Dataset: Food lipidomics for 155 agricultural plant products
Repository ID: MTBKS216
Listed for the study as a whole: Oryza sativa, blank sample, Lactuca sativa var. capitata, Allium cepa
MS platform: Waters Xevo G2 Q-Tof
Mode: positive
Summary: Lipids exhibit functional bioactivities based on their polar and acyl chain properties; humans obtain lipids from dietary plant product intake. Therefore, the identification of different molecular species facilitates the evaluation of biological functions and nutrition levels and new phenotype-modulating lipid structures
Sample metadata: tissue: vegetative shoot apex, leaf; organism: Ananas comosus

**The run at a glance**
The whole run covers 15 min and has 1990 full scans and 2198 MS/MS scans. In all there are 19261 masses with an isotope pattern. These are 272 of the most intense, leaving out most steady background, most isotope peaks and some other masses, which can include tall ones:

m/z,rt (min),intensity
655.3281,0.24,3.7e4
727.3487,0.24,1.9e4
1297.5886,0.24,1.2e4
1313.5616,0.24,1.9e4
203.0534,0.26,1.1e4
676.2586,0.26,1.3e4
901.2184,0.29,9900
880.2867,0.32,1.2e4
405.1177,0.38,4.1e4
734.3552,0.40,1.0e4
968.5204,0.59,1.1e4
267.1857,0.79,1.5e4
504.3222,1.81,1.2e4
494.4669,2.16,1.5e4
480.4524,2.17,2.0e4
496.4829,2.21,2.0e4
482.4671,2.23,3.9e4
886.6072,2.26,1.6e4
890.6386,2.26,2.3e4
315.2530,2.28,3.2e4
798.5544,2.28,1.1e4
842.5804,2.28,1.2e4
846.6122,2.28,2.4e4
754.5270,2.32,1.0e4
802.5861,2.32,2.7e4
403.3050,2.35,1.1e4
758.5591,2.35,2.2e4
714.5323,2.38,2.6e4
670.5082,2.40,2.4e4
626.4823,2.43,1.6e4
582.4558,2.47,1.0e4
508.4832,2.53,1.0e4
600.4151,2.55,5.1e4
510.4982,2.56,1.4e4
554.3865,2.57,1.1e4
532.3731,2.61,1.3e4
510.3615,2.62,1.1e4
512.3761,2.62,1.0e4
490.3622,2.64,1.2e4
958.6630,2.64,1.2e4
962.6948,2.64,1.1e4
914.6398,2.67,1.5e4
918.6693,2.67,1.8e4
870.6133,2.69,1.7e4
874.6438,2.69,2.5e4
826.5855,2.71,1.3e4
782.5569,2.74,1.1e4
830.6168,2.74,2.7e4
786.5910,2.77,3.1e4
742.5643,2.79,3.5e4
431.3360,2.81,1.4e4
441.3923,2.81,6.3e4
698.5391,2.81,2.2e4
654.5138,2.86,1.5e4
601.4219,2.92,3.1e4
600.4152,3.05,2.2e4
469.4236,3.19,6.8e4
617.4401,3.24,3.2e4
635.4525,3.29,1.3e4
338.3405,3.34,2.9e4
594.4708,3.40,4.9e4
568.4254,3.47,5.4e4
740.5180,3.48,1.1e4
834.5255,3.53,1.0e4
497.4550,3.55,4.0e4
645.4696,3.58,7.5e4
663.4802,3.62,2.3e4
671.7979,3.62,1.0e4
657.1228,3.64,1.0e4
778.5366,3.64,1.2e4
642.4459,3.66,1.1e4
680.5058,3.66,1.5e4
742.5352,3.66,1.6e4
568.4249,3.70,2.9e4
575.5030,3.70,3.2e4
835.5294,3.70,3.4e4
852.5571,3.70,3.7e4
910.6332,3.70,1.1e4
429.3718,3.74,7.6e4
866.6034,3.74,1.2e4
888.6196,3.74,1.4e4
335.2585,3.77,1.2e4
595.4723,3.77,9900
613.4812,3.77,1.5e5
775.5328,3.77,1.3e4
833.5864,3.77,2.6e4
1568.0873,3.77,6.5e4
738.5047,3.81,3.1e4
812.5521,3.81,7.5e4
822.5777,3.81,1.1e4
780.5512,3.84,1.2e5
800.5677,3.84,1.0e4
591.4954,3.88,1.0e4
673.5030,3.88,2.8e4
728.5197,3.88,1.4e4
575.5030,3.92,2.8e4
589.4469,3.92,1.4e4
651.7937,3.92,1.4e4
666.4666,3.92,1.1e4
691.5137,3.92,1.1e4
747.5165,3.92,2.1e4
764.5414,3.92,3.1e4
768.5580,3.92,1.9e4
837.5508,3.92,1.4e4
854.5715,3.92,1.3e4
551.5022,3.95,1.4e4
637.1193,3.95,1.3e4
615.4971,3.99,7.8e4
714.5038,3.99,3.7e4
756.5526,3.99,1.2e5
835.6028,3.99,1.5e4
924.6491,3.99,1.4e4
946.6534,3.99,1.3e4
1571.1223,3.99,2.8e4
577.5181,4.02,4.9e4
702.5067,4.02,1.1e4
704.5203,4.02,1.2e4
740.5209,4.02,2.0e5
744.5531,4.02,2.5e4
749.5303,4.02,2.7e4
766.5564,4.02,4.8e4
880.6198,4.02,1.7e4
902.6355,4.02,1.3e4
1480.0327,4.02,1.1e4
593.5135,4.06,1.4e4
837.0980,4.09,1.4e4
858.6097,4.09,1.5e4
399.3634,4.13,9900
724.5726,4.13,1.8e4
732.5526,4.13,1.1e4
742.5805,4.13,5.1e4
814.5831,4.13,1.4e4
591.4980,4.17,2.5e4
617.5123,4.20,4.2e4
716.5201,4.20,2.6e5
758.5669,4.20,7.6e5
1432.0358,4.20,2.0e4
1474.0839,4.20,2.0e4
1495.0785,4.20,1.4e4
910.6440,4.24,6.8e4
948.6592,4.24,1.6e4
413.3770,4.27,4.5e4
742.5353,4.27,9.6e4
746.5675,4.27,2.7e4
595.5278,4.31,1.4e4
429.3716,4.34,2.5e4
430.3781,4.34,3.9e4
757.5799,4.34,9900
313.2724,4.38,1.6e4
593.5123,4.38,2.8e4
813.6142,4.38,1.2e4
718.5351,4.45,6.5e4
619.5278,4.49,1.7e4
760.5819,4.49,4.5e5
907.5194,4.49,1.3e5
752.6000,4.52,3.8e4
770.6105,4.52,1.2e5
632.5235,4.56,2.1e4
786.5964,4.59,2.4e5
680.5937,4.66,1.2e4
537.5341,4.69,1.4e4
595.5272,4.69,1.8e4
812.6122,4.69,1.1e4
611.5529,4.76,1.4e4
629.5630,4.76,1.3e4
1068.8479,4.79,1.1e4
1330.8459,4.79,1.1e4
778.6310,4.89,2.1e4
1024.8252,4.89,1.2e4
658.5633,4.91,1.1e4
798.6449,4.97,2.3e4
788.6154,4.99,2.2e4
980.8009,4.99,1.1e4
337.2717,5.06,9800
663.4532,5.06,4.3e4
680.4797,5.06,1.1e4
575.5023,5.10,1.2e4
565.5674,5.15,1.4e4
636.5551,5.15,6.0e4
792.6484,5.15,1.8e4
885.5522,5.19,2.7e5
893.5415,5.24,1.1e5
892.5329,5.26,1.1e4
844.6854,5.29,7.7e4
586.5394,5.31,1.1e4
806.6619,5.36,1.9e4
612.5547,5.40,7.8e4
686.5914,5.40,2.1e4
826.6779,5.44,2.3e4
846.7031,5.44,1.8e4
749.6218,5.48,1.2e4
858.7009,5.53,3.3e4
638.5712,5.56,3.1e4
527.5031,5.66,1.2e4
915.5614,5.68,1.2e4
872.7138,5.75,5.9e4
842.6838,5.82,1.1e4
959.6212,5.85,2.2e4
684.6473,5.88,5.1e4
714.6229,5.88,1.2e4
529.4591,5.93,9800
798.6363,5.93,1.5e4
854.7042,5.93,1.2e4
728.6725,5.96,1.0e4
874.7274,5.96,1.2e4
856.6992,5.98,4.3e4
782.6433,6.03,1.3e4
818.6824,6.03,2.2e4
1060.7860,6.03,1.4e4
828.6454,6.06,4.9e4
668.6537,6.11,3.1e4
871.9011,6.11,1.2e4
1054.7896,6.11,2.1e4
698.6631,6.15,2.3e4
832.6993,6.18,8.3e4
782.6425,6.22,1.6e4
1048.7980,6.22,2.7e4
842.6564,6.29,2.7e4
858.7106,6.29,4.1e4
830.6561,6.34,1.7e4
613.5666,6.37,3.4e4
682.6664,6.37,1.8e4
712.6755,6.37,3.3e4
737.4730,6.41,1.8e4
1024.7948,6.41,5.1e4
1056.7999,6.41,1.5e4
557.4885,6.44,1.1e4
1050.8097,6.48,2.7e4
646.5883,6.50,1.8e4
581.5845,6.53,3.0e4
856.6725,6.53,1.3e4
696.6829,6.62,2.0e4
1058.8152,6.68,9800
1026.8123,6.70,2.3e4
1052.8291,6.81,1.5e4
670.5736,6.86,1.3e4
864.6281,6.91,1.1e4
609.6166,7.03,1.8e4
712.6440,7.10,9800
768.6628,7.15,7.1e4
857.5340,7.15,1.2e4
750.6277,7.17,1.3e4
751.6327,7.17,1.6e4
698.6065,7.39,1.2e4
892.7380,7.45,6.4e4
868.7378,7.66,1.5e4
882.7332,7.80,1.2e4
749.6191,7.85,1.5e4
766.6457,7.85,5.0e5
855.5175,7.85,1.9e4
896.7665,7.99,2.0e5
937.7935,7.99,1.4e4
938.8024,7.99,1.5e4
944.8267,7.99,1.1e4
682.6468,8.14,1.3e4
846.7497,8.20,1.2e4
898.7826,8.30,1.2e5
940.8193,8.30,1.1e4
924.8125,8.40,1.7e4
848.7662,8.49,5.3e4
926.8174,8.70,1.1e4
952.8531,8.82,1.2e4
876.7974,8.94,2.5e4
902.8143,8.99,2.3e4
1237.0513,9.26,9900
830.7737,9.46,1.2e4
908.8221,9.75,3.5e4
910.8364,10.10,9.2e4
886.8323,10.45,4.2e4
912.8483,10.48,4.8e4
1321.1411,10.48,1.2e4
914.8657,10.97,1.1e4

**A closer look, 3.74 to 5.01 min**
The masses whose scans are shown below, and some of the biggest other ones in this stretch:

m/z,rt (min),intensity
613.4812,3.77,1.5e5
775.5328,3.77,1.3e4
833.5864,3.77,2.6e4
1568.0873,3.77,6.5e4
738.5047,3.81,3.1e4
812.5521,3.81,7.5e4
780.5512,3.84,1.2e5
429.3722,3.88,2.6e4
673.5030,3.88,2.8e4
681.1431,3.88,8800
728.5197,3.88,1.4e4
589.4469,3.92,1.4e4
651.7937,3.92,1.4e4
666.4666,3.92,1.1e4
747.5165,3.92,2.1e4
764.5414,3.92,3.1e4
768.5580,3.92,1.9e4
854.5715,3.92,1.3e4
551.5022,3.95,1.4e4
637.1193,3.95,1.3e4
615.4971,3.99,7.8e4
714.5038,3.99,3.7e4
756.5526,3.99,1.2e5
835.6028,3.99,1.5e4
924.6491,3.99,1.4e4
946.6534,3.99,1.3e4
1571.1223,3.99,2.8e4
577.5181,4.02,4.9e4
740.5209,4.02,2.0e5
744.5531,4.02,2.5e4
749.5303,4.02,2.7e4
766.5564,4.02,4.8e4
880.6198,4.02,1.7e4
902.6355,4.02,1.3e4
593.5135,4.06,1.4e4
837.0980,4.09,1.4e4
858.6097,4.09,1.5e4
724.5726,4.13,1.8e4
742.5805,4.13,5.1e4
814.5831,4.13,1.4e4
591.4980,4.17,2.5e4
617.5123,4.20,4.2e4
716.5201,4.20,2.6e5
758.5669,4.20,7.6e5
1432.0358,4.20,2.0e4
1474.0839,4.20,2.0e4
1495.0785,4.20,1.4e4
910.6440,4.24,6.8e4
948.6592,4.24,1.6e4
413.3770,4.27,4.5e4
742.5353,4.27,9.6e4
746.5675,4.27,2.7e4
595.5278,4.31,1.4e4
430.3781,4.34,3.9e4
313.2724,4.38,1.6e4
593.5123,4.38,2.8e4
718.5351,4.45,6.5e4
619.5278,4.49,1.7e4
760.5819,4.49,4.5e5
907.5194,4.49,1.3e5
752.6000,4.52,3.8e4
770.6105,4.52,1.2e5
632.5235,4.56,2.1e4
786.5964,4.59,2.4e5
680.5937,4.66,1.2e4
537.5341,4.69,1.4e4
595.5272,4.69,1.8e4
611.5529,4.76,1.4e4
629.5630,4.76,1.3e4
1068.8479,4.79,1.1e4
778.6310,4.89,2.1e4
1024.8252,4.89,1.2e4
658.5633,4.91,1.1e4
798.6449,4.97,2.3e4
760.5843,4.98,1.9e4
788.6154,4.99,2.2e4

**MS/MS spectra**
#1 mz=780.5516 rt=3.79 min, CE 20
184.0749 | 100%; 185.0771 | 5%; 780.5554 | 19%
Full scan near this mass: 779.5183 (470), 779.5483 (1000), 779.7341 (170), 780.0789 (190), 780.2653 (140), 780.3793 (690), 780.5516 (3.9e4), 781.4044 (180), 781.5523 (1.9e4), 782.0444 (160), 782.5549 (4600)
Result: Likely the lipid PC 36:5 (C44H78NO8P, [M+H]+). This scan alone may not settle the call.
Peak formulas, by exact mass:
780.5554 = precursor
184.0749 = C12H10NO+

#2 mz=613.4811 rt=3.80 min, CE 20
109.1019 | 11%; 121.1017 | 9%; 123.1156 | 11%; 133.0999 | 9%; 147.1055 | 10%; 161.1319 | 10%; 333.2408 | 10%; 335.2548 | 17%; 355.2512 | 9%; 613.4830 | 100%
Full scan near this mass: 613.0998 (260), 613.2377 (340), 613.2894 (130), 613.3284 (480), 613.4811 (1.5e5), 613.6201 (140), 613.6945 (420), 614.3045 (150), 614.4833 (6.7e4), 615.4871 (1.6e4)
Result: Best ion formula, uncertain: C39H65O5+. This scan alone may not settle the call.

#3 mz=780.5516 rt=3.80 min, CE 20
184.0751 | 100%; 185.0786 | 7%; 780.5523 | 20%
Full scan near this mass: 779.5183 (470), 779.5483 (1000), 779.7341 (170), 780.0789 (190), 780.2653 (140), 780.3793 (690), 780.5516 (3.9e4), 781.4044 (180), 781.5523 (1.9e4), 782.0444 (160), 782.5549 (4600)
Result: Likely the lipid PC 36:5 (C44H78NO8P, [M+H]+). This scan alone may not settle the call.
Peak formulas, by exact mass:
780.5523 = precursor
184.0751 = C12H10NO+

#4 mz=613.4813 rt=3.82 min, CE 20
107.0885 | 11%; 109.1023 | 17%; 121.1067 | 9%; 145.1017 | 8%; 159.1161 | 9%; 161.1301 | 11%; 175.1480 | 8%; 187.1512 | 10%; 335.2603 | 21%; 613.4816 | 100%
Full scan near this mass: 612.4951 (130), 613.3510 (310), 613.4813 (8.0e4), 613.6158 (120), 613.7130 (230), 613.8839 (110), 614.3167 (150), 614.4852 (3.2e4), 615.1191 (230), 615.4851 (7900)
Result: Best ion formula, uncertain: C39H65O5+.

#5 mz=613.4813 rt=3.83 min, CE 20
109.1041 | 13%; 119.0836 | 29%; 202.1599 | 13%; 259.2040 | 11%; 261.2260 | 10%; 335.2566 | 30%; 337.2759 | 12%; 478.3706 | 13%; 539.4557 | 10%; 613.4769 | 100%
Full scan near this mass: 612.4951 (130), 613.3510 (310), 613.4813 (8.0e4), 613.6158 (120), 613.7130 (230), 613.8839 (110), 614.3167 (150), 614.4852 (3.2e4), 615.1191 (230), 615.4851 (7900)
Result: Formula: undetermined. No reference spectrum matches.

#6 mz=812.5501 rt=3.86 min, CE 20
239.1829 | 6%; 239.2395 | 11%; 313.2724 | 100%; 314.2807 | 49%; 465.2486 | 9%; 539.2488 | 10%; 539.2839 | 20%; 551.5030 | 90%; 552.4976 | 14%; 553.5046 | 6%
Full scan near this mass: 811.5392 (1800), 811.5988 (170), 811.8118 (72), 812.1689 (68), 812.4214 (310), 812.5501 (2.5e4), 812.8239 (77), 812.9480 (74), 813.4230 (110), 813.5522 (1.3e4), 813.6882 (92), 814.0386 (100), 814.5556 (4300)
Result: Level 3: SQDG 16:0_16:0 | C41H78O12S | [M+NH4]+.
Peak formulas, by exact mass:
553.5046 = C35H69O2S+
552.4976 = C34H66NO4+
551.5030 = C35H67O4+
465.2486 = C22H41O8S+
313.2724 = C19H37O3+
239.1829 = C15H27S+

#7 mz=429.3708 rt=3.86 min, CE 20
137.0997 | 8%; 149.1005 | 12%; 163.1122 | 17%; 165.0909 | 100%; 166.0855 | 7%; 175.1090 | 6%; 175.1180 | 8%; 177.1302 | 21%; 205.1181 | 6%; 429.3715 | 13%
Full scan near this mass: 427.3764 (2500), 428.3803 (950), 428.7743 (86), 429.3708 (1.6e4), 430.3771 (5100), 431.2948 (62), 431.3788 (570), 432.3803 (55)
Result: Ion formula C29H49O2+; adduct and structure open.
Peak formulas, by exact mass:
429.3715 = precursor
165.0909 = C10H13O2+
163.1122 = C11H15O+

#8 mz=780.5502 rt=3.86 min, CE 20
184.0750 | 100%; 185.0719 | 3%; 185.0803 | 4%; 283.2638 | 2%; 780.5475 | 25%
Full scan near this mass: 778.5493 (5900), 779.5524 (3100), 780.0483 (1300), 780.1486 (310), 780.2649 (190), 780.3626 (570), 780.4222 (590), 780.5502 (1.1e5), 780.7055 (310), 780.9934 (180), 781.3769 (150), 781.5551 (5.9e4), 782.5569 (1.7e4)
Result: Level 3: PC 36:5 | C44H78NO8P | [M+H]+. Only the total of carbons and double bonds is known.
Peak formulas, by exact mass:
780.5475 = precursor
184.0750 = C12H10NO+

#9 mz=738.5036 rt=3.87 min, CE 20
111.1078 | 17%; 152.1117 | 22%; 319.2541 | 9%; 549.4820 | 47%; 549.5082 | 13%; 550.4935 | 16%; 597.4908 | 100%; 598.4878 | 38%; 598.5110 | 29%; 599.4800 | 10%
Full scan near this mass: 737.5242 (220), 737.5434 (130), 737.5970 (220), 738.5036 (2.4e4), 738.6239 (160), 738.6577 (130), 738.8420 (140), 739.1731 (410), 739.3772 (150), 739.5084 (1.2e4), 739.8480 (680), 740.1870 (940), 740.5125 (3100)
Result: Lipid: PE 36:5 (C41H72NO8P, [M+H]+). Only the total of carbons and double bonds is known.
Peak formulas, by exact mass:
599.4800 = C35H68O5P+
597.4908 = C39H65O4+

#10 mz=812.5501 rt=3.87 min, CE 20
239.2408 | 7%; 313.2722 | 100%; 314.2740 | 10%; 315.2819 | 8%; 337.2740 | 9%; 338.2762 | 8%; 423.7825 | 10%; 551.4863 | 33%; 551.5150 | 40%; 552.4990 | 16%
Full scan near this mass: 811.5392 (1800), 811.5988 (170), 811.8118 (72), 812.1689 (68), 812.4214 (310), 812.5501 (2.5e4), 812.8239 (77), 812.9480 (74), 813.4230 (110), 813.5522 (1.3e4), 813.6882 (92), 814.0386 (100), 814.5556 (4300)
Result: C41H78O12S, [M+NH4]+: SQDG 16:0_16:0 or an isomer (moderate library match). (sulfoquinovosyldiacylglycerol).
Peak formulas, by exact mass:
552.4990 = C34H66NO4+
337.2740 = C21H37O3+
313.2722 = C19H37O3+

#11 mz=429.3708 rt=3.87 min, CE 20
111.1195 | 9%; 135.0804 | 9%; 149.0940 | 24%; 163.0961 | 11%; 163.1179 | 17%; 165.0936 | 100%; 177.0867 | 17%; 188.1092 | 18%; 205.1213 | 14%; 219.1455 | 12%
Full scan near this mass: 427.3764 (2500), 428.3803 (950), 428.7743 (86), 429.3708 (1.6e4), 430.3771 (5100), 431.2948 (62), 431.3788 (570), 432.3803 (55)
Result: Ion formula C29H49O2+; adduct and structure open. Much of the strong signal is not assigned to this ion.

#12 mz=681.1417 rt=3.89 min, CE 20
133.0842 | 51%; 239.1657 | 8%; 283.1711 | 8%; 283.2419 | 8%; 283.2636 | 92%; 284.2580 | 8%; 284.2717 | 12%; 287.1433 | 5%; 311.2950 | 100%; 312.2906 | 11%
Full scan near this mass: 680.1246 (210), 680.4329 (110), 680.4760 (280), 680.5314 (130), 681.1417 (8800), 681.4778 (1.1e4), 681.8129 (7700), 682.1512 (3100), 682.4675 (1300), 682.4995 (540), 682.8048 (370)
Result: Reads as multiply charged ion. This ion alone may not settle the call. The spectrum may be mixed.

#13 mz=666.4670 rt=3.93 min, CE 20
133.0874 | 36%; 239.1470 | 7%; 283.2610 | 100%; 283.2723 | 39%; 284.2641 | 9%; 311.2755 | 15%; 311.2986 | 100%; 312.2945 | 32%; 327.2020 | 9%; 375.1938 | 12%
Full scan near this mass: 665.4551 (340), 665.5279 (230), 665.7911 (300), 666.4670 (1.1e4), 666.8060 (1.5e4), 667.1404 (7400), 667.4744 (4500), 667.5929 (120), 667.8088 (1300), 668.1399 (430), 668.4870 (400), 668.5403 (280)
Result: Reads as multiply charged ion. This ion alone may not settle the call. The spectrum may be mixed.

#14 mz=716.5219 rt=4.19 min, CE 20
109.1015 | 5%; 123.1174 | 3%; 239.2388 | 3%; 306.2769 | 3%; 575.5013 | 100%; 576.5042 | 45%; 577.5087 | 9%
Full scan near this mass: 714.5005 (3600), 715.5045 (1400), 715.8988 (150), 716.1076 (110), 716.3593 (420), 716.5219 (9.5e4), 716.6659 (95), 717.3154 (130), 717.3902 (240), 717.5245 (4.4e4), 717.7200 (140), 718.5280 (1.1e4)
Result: PE 34:2, C39H74NO8P, [M+H]+; phosphatidylethanolamine by its class-specific fragments.
Peak formulas, by exact mass:
575.5013 = C37H67O4+
109.1015 = C8H13+

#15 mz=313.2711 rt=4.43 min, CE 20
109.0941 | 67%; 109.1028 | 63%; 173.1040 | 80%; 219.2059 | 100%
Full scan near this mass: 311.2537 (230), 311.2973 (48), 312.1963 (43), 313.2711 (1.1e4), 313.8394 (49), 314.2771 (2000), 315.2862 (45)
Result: Ion formula C19H37O3+; adduct and structure open. May be an in-source fragment. Much of the strong signal is not assigned to this ion.

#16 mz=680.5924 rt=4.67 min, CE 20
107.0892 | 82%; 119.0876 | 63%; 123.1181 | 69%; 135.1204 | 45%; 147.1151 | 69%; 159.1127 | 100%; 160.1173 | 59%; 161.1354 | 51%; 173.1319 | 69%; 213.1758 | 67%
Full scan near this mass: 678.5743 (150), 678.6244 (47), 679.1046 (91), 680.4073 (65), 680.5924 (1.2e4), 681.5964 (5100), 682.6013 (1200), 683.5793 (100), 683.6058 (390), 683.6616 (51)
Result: Formula: undetermined. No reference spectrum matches.

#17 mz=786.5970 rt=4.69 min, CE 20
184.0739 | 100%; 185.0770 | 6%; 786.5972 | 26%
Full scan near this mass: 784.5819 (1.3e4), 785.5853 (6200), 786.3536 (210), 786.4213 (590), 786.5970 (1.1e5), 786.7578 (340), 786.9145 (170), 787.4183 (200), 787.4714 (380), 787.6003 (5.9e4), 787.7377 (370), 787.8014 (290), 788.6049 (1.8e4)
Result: Ion formula C44H85NO8P+; adduct and structure open. Class: Glycerophospholipids. This scan alone may not settle the call.
Peak formulas, by exact mass:
786.5972 = precursor
184.0739 = C5H15NO4P+

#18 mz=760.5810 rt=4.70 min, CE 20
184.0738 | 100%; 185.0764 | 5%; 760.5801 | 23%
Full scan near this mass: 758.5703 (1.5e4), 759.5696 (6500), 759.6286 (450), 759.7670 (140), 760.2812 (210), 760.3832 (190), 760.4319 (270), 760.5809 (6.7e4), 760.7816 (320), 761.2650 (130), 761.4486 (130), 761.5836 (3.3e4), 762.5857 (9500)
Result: Ion C42H83NO8P+, likely [M+H]+ of C42H82NO8P; structure open. Class: Glycerophospholipids.
Peak formulas, by exact mass:
760.5801 = precursor
184.0738 = C5H15NO4P+

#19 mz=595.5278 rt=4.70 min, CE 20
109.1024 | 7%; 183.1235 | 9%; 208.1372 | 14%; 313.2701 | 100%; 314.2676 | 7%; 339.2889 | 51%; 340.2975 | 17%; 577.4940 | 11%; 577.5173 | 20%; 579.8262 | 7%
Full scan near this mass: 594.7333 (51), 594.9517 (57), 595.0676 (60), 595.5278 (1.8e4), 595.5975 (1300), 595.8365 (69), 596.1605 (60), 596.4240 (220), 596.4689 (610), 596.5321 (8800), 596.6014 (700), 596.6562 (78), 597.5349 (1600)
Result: Ion formula C37H71O5+; adduct and structure open. Much of the strong signal is not assigned to this ion.

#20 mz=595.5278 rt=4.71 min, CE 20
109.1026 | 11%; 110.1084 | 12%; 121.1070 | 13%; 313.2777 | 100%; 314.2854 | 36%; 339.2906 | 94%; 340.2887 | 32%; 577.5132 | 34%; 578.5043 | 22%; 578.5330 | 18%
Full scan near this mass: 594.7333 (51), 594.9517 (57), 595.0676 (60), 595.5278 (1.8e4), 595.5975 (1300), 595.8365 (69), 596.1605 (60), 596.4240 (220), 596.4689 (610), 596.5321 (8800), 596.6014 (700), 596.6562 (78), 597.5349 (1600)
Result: Ion formula C37H71O5+; adduct and structure open. Much of the strong signal is not assigned to this ion.

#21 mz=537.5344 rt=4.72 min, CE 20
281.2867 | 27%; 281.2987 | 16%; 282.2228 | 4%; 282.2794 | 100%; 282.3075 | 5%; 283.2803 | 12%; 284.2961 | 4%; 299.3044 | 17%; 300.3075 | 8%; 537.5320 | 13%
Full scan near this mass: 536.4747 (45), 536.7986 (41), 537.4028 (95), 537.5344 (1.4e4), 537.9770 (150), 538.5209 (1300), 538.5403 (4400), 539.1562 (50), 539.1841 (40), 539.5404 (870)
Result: Ion C34H69N2O2+, likely [M+H]+ of C34H68N2O2; structure open. This spectrum alone may not be enough to confirm it.
Peak formulas, by exact mass:
537.5320 = precursor
299.3044 = C18H39N2O+
282.2794 = C18H36NO+
Possible structures for C34H68N2O2 [M+H]+ (probability):
N-[2-(hexadecanoylamino)ethyl]hexadecanamide, CCCCCCCCCCCCCCCC(=O)NCCNC(=O)CCCCCCCCCCCCCCC: 0.48
other: 0.52

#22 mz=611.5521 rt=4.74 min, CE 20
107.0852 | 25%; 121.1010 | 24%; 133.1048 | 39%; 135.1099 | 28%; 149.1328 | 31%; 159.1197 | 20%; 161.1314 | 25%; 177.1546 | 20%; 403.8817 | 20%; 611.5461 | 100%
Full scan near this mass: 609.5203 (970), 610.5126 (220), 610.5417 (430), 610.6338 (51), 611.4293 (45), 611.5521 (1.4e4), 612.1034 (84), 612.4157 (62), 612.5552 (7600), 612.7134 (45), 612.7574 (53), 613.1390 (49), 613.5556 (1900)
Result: Small ions: 149.1328 C11H17+, 121.1010 C9H13+, 107.0852 C8H11+. Formula: undetermined. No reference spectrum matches.

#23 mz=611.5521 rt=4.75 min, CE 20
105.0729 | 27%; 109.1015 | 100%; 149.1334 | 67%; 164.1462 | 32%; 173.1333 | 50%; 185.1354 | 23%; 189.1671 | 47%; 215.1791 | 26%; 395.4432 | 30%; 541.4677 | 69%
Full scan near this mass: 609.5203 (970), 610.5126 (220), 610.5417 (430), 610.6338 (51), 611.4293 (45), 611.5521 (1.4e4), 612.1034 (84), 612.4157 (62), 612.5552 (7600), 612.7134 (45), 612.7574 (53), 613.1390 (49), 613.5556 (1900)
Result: Small ions: 173.1333 C13H17+, 149.1334 C11H17+, 109.1015 C8H13+. Formula: undetermined. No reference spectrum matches.

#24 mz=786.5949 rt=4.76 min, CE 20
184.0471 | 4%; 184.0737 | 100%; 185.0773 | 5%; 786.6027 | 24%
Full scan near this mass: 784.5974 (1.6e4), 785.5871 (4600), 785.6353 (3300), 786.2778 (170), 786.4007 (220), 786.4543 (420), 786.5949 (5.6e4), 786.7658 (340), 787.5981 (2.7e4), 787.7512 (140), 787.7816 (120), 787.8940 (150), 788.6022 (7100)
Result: Best ion formula, uncertain: C44H85NO8P+. Class: Glycerophospholipids.
Peak formulas, by exact mass:
786.6027 = precursor
184.0737 = C5H15NO4P+

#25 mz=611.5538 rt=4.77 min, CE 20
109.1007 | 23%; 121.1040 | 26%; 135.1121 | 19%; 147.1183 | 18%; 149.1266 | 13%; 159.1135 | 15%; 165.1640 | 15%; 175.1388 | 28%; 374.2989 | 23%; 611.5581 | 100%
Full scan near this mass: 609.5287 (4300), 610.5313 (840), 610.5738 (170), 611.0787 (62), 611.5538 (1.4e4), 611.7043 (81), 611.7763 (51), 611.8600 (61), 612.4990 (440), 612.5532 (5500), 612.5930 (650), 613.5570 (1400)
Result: Small ions: 165.1640 C12H21+, 135.1121 C5H15N2O2+, 109.1007 C8H13+. Formula: undetermined. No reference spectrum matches.

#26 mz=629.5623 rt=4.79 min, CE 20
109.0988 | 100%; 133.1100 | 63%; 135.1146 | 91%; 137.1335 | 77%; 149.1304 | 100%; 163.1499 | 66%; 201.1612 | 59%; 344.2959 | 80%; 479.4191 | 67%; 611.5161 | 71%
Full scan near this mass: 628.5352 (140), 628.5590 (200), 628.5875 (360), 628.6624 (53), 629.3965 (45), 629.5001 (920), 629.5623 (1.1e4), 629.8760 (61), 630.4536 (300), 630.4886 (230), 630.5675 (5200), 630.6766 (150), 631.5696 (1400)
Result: Small ions: 137.1335 C10H17+. Formula: undetermined. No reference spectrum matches.

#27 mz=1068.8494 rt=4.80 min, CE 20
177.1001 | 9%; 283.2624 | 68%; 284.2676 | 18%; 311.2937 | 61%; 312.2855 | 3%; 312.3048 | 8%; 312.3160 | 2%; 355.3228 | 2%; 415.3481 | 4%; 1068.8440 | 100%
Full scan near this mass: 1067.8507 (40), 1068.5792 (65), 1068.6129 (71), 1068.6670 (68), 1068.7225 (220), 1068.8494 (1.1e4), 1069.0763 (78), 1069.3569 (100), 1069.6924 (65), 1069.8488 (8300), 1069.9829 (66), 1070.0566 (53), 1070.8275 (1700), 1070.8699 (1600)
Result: [M+NH4]+ of C58H114O15; probably CCCCCCCCCCCCCCCCCC(=O)OCCOCCOCCOCCOCCOCCOCCOCCOCCOCCOCCOCCOC(=O)CCCCCCCCCCCCCCC or a near isomer.
Peak formulas, by exact mass:
1068.8440 = precursor
311.2937 = C20H39O2+
283.2624 = C18H35O2+

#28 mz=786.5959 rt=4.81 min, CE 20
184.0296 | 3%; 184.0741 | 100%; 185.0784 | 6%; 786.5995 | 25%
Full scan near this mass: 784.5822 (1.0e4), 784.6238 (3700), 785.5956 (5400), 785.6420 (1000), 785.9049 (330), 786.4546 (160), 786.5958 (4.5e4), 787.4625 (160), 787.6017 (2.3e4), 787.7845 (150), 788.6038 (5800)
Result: Best ion formula, uncertain: C44H85NO8P+.
Peak formulas, by exact mass:
786.5995 = precursor
184.0741 = C5H15NO4P+

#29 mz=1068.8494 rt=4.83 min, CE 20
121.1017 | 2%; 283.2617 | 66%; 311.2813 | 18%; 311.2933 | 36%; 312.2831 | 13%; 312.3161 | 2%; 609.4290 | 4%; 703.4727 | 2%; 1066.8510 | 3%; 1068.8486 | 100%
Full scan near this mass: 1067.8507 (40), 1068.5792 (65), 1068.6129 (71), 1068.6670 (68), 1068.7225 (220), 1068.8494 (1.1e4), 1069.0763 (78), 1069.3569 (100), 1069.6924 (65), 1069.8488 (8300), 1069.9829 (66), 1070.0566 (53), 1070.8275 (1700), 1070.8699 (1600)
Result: Best ion formula, uncertain: C58H118NO15+. This scan alone may not settle the call.
Peak formulas, by exact mass:
1068.8486 = precursor
312.2831 = C23H36+•
311.2933 = C20H39O2+
283.2617 = C18H35O2+

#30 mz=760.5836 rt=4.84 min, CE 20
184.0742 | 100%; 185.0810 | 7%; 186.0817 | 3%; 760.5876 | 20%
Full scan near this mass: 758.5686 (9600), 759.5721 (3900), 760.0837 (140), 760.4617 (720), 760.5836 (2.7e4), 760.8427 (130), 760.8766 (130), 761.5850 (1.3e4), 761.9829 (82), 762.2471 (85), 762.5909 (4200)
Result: Ion C42H83NO8P+, likely [M+H]+ of C42H82NO8P; structure open. Class: Glycerophospholipids.
Peak formulas, by exact mass:
760.5876 = precursor
185.0810 = C9H13O4+
184.0742 = C5H15NO4P+

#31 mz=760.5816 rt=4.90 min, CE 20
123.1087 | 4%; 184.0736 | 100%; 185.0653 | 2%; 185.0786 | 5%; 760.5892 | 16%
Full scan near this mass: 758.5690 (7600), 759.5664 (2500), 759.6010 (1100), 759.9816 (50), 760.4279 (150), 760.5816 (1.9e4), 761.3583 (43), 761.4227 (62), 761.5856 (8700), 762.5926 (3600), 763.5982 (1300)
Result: Ion C42H83NO8P+, likely [M+H]+ of C42H82NO8P; structure open. Class: Glycerophospholipids.
Peak formulas, by exact mass:
760.5892 = precursor
184.0736 = C5H15NO4P+

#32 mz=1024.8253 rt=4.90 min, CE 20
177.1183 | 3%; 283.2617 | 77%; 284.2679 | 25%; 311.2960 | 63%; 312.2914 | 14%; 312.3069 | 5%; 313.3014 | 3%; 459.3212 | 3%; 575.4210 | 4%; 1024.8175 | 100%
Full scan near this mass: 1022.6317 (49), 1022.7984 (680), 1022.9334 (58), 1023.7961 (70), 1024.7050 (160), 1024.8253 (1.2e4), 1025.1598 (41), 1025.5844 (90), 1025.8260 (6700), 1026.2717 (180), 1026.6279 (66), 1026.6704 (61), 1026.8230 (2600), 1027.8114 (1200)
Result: Tentatively CCCCCCCCCCCCCCCCCC(=O)OCCOCCOCCOCCOCCOCCOCCOCCOCCOCCOCCOC(=O)CCCCCCCCCCCCCCC or a related isomer (C56H110O14, [M+NH4]+).
Peak formulas, by exact mass:
1024.8175 = precursor
312.2914 = C19H38NO2+
311.2960 = C20H39O2+
283.2617 = C18H35O2+

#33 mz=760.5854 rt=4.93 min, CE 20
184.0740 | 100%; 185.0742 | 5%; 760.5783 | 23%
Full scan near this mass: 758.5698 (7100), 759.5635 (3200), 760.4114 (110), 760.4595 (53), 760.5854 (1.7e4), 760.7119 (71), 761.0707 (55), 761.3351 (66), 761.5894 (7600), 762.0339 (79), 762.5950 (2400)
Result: Ion C42H83NO8P+, likely [M+H]+ of C42H82NO8P; structure open. Class: Glycerophospholipids.
Peak formulas, by exact mass:
760.5783 = precursor
184.0740 = C5H15NO4P+

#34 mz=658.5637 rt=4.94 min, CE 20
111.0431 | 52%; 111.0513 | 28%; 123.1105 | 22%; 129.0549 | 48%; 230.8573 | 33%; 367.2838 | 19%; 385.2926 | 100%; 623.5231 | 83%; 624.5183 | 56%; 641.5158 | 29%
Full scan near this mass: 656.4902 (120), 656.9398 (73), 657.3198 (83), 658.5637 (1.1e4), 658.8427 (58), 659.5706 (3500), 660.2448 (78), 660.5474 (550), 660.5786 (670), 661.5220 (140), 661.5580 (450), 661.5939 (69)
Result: Ranked ion formulas (unconfirmed): C38H76NO7+, score 0.13. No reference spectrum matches.

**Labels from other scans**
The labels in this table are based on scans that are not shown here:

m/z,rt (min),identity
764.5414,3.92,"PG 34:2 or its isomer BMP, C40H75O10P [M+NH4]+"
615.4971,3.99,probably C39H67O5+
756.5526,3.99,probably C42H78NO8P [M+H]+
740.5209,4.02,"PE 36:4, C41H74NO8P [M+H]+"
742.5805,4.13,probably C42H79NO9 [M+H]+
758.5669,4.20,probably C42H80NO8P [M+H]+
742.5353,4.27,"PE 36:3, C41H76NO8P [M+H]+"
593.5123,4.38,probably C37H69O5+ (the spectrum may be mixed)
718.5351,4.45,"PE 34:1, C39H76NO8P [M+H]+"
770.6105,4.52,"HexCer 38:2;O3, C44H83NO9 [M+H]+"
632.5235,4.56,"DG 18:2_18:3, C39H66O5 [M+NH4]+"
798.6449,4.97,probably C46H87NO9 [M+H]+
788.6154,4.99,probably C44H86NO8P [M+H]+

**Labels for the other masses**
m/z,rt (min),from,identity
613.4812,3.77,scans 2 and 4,tentatively C39H65O5+
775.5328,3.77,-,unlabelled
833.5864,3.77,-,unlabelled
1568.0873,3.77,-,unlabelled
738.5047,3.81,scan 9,"PE 36:5, C41H72NO8P [M+H]+"
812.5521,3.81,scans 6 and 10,"SQDG 16:0_16:0, C41H78O12S [M+NH4]+"
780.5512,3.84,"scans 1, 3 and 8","likely PC 36:5, C44H78NO8P [M+H]+"
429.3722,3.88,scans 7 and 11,C29H49O2+
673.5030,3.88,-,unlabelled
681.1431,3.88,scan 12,"probably a multiply charged ion, in a PEG-type series, so probably a contaminant"
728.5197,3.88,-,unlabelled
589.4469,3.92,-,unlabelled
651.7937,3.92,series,"likely an ethoxylated polymer, in a series 44.026 Da apart in neutral mass"
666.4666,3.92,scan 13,"probably a multiply charged ion, in a PEG-type series, so probably a contaminant"
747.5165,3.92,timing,probably [M+H]+ of the molecule that gives 764.5414 (PG 34:2 or its isomer BMP)
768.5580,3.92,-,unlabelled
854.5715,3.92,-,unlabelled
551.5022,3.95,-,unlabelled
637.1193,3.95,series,"likely an ethoxylated polymer, in a series 44.026 Da apart in neutral mass"
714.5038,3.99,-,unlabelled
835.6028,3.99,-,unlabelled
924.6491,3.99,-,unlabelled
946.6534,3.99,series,"likely an ethoxylated polymer, in a series 44.026 Da apart in neutral mass"
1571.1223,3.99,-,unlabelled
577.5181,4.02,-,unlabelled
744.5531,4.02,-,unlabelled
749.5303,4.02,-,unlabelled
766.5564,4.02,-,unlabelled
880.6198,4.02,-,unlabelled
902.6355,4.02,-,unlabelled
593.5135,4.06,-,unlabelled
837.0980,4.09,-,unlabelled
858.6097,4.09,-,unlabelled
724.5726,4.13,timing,probably [M+H-H2O]+ of the molecule that gives 742.5805 (C42H79NO9)
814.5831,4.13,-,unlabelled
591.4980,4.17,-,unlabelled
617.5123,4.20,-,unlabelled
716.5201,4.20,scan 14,"PE 34:2, C39H74NO8P [M+H]+"
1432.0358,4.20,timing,probably [2M+H]+ of the molecule that gives 716.5201 (PE 34:2)
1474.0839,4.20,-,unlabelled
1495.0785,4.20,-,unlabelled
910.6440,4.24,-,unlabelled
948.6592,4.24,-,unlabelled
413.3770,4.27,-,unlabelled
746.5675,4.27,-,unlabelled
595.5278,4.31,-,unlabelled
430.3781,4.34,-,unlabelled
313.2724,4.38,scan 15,probably C19H37O3+ (the spectrum may be mixed)
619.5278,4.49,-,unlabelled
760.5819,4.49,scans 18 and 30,probably C42H82NO8P [M+H]+
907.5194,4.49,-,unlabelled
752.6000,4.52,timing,probably [M+H-H2O]+ of the molecule that gives 770.6105 (HexCer 38:2;O3)
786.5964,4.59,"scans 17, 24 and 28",probably C44H85NO8P+
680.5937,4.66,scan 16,unlabelled
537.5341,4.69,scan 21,probably C34H68N2O2 [M+H]+
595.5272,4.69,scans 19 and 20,probably C37H71O5+ (the spectrum may be mixed)
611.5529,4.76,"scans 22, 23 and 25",unlabelled
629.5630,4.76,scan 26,unlabelled
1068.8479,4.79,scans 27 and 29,"likely CCCCCCCCCCCCCCCCCC(=O)OCCOCCOCCOCCOCCOCCOCCOCCOCCOCCOCCOCCOC(=O)CCCCCCCCCCCCCCC or an isomer, C58H114O15 [M+NH4]+, usually a lab contaminant"
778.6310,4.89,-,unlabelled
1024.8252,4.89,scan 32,"tentatively CCCCCCCCCCCCCCCCCC(=O)OCCOCCOCCOCCOCCOCCOCCOCCOCCOCCOCCOC(=O)CCCCCCCCCCCCCCC or an isomer, C56H110O14 [M+NH4]+, usually a lab contaminant"
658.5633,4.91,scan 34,unlabelled
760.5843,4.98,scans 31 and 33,probably C42H82NO8P [M+H]+

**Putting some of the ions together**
- At 3.92 min, 2 masses probably come from one molecule, PG 34:2 or its isomer BMP (C40H75O10P): 764.5414 [M+NH4]+ and 747.5165 [M+H]+.
- At 4.13 min, 2 masses probably come from one molecule, C42H79NO9: 742.5805 [M+H]+ and 724.5726 [M+H-H2O]+.
- At 4.20 min, 2 masses probably come from one molecule, PE 34:2 (C39H74NO8P): 716.5201 [M+H]+ and 1432.0358 [2M+H]+.
- At 4.52 min, 2 masses probably come from one molecule, HexCer 38:2;O3 (C44H83NO9): 770.6105 [M+H]+ and 752.6000 [M+H-H2O]+.